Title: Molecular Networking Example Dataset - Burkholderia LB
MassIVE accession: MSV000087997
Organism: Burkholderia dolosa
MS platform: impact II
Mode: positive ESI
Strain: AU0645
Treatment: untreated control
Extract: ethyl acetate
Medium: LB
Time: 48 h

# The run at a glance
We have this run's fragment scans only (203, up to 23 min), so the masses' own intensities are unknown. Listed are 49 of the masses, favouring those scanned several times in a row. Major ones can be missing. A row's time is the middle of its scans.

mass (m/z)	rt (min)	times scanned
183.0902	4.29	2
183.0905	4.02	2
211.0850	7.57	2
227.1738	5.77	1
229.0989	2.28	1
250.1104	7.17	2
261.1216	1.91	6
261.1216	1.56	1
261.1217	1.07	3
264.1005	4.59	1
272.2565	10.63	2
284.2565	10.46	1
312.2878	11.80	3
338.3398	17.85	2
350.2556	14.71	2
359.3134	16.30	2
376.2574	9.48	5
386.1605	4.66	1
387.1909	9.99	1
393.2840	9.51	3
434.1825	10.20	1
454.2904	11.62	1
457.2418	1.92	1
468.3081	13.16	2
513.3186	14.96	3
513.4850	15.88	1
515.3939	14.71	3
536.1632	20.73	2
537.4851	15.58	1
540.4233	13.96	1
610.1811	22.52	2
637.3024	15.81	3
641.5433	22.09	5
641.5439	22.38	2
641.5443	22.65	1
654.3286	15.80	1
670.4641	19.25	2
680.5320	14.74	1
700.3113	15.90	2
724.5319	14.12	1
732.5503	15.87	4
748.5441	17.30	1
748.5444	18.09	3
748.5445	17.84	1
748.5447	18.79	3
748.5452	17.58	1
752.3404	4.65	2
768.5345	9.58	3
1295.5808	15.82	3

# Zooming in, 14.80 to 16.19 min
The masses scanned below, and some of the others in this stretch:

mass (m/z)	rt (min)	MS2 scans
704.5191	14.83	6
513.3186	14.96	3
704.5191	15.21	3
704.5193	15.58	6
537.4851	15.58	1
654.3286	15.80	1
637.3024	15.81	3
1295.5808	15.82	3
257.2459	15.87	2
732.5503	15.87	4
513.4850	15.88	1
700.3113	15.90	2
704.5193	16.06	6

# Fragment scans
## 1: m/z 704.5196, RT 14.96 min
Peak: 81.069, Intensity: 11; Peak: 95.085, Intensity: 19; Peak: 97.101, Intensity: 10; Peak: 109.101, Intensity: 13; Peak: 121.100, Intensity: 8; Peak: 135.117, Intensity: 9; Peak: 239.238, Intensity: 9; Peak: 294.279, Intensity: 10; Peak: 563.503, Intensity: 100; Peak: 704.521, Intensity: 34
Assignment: Level 3: PE 33:1 | C38H74NO8P | [M+H]+.
Assigned peaks: m/z 81.069 C6H9+; m/z 95.085 C7H11+; m/z 97.101 C7H13+; m/z 109.101 C8H13+; m/z 121.100 C9H13+; m/z 135.117 C10H15+; m/z 239.238 C16H31O+; m/z 294.279 C19H36NO+; m/z 563.503 C36H67O4+; m/z 704.521 precursor

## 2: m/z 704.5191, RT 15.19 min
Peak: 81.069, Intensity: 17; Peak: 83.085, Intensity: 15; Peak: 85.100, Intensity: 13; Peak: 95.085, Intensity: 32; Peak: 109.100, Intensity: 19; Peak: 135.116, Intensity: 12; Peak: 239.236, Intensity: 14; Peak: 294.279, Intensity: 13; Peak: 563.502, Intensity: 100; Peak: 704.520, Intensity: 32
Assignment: Lipid: PE 33:1 (C38H74NO8P, [M+H]+).
Assigned peaks: m/z 81.069 C6H9+; m/z 83.085 C6H11+; m/z 85.100 C6H13+; m/z 95.085 C7H11+; m/z 109.100 C8H13+; m/z 135.116 C10H15+; m/z 239.236 C16H31O+; m/z 294.279 C19H36NO+; m/z 563.502 C36H67O4+; m/z 704.520 precursor

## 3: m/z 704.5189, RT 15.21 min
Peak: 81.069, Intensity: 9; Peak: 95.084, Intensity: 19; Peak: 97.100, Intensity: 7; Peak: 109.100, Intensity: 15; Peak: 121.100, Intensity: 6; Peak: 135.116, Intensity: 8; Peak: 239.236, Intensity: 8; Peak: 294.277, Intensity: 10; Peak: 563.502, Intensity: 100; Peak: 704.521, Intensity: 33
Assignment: Level 3: PE 33:1 | C38H74NO8P | [M+H]+.
Assigned peaks: m/z 81.069 C6H9+; m/z 95.084 C7H11+; m/z 97.100 C7H13+; m/z 109.100 C8H13+; m/z 121.100 C9H13+; m/z 135.116 C10H15+; m/z 239.236 C16H31O+; m/z 294.277 C19H36NO+; m/z 563.502 C36H67O4+; m/z 704.521 precursor

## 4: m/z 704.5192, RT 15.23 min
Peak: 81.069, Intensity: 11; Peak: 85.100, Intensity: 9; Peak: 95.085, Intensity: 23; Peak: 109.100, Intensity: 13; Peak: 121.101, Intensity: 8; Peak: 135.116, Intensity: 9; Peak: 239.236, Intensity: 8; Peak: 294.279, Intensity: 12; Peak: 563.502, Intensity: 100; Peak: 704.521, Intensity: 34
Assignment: Lipid: PE 33:1 (C38H74NO8P, [M+H]+). Only the total of carbons and double bonds is known.
Assigned peaks: m/z 81.069 C6H9+; m/z 85.100 C6H13+; m/z 95.085 C7H11+; m/z 109.100 C8H13+; m/z 121.101 C9H13+; m/z 135.116 C10H15+; m/z 239.236 C16H31O+; m/z 294.279 C19H36NO+; m/z 563.502 C36H67O4+; m/z 704.521 precursor

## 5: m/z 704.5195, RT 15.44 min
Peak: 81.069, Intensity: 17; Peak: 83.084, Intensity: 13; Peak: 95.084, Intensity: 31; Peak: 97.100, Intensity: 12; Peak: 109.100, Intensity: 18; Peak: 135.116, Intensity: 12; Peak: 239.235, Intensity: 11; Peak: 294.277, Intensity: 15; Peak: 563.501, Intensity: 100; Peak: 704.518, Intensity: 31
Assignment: phosphatidylethanolamine; PE 33:1; C38H74NO8P; [M+H]+.
Assigned peaks: m/z 81.069 C6H9+; m/z 83.084 C6H11+; m/z 95.084 C7H11+; m/z 97.100 C7H13+; m/z 109.100 C8H13+; m/z 135.116 C10H15+; m/z 239.235 C16H31O+; m/z 294.277 C19H36NO+; m/z 563.501 C36H67O4+; m/z 704.518 precursor

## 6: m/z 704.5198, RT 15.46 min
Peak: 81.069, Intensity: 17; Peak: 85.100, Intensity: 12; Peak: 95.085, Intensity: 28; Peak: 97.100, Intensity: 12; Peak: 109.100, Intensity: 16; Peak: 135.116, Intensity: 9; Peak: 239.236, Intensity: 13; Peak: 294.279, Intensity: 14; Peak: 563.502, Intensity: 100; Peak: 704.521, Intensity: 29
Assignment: Lipid: PE 33:1 (C38H74NO8P, [M+H]+).
Assigned peaks: m/z 81.069 C6H9+; m/z 85.100 C6H13+; m/z 95.085 C7H11+; m/z 97.100 C7H13+; m/z 109.100 C8H13+; m/z 135.116 C10H15+; m/z 239.236 C16H31O+; m/z 294.279 C19H36NO+; m/z 563.502 C36H67O4+; m/z 704.521 precursor

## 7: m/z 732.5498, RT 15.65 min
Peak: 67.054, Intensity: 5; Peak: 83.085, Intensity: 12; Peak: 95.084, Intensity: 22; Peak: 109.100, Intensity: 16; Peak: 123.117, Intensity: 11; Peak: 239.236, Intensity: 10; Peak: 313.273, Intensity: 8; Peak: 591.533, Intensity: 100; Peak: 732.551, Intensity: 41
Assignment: Level 3: PE 35:1 | C40H78NO8P | [M+H]+.
Assigned peaks: m/z 67.054 C5H7+; m/z 83.085 C6H11+; m/z 95.084 C7H11+; m/z 109.100 C8H13+; m/z 123.117 C9H15+; m/z 239.236 C16H31O+; m/z 313.273 C19H37O3+; m/z 591.533 C38H71O4+; m/z 732.551 precursor

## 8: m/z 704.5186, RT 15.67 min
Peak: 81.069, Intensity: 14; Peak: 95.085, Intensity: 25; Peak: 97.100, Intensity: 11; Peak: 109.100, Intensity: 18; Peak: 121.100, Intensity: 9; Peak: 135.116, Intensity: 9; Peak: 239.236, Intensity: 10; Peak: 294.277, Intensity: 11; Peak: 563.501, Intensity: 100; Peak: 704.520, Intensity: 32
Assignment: phosphatidylethanolamine; PE 33:1; C38H74NO8P; [M+H]+.
Assigned peaks: m/z 81.069 C6H9+; m/z 95.085 C7H11+; m/z 97.100 C7H13+; m/z 109.100 C8H13+; m/z 121.100 C9H13+; m/z 135.116 C10H15+; m/z 239.236 C16H31O+; m/z 294.277 C19H36NO+; m/z 563.501 C36H67O4+; m/z 704.520 precursor

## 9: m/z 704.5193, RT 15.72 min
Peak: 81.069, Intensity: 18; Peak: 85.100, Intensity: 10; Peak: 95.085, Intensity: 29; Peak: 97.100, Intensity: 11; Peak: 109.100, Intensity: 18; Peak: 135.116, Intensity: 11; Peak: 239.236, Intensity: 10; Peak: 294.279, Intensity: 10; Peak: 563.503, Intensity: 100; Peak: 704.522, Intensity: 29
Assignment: [M+H]+ of PE 33:1, C38H74NO8P (rule-based lipid annotation).
Assigned peaks: m/z 81.069 C6H9+; m/z 85.100 C6H13+; m/z 95.085 C7H11+; m/z 97.100 C7H13+; m/z 109.100 C8H13+; m/z 135.116 C10H15+; m/z 239.236 C16H31O+; m/z 294.279 C19H36NO+; m/z 563.503 C36H67O4+; m/z 704.522 precursor

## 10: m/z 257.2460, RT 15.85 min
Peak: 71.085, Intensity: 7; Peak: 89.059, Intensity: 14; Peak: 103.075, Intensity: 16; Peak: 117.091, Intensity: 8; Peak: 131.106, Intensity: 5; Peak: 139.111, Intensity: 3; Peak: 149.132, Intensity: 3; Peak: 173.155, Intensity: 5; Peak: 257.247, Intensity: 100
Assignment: Ion formula C16H33O2+; adduct and structure open. Possibly formed in the source. Estimated probability 1.00.
Assigned peaks: m/z 71.085 C5H11+; m/z 103.075 C5H11O2+; m/z 117.091 C6H13O2+; m/z 131.106 C7H15O2+; m/z 139.111 C9H15O+; m/z 173.155 C10H21O2+; m/z 257.247 precursor

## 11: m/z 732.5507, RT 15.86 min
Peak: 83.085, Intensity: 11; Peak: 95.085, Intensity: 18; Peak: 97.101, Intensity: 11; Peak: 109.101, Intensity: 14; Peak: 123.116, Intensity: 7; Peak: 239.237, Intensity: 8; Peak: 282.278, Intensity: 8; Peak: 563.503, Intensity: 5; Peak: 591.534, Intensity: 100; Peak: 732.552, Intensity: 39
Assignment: Fragments are those of a phosphatidylethanolamine. Mass fits PE 35:1, C40H78NO8P, as [M+H]+.
Assigned peaks: m/z 83.085 C6H11+; m/z 95.085 C7H11+; m/z 97.101 C7H13+; m/z 109.101 C8H13+; m/z 123.116 C9H15+; m/z 239.237 C16H31O+; m/z 282.278 C18H36NO+; m/z 563.503 C36H67O4+; m/z 591.534 C38H71O4+; m/z 732.552 precursor

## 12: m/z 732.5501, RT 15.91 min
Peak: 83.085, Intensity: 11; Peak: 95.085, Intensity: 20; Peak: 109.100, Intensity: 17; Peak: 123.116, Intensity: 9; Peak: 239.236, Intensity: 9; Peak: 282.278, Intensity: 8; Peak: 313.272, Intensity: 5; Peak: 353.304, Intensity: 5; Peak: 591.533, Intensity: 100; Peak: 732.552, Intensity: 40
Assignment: Level 3: PE 35:1 | C40H78NO8P | [M+H]+. Sum composition; the individual chains are not resolved.
Assigned peaks: m/z 83.085 C6H11+; m/z 95.085 C7H11+; m/z 109.100 C8H13+; m/z 123.116 C9H15+; m/z 239.236 C16H31O+; m/z 282.278 C18H36NO+; m/z 313.272 C19H37O3+; m/z 353.304 C22H41O3+; m/z 591.533 C38H71O4+; m/z 732.552 precursor

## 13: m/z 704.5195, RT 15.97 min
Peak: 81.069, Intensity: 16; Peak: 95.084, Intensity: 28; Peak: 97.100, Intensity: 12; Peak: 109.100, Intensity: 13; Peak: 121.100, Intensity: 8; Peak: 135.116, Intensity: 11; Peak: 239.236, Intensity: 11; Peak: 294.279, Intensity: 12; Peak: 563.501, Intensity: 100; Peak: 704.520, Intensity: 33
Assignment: Level 3: PE 33:1 | C38H74NO8P | [M+H]+.
Assigned peaks: m/z 81.069 C6H9+; m/z 95.084 C7H11+; m/z 97.100 C7H13+; m/z 109.100 C8H13+; m/z 121.100 C9H13+; m/z 135.116 C10H15+; m/z 239.236 C16H31O+; m/z 294.279 C19H36NO+; m/z 563.501 C36H67O4+; m/z 704.520 precursor

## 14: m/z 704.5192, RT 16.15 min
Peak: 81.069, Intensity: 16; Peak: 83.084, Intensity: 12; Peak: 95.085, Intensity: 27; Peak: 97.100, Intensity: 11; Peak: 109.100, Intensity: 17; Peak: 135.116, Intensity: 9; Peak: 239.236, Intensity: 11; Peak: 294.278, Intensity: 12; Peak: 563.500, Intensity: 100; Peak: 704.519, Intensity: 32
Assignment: [M+H]+ of PE 33:1, C38H74NO8P (rule-based lipid annotation).
Assigned peaks: m/z 81.069 C6H9+; m/z 83.084 C6H11+; m/z 95.085 C7H11+; m/z 97.100 C7H13+; m/z 109.100 C8H13+; m/z 135.116 C10H15+; m/z 239.236 C16H31O+; m/z 294.278 C19H36NO+; m/z 563.500 C36H67O4+; m/z 704.519 precursor

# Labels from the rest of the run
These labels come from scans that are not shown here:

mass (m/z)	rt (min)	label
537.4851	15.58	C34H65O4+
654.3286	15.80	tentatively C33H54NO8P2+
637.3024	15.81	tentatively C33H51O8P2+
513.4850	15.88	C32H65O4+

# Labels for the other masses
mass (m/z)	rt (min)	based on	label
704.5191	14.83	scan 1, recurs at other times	PE 33:1, C38H74NO8P [M+H]+ (perhaps background, or a peak's tail)
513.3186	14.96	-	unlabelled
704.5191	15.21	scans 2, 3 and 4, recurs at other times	PE 33:1, C38H74NO8P [M+H]+ (perhaps background, or a peak's tail)
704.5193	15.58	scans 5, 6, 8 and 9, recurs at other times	PE 33:1, C38H74NO8P [M+H]+ (perhaps background, or a peak's tail)
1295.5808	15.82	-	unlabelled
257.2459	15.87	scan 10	C16H33O2+
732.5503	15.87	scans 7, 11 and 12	PE 35:1, C40H78NO8P [M+H]+
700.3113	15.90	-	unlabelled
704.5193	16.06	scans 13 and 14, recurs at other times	PE 33:1, C38H74NO8P [M+H]+ (perhaps background, or a peak's tail)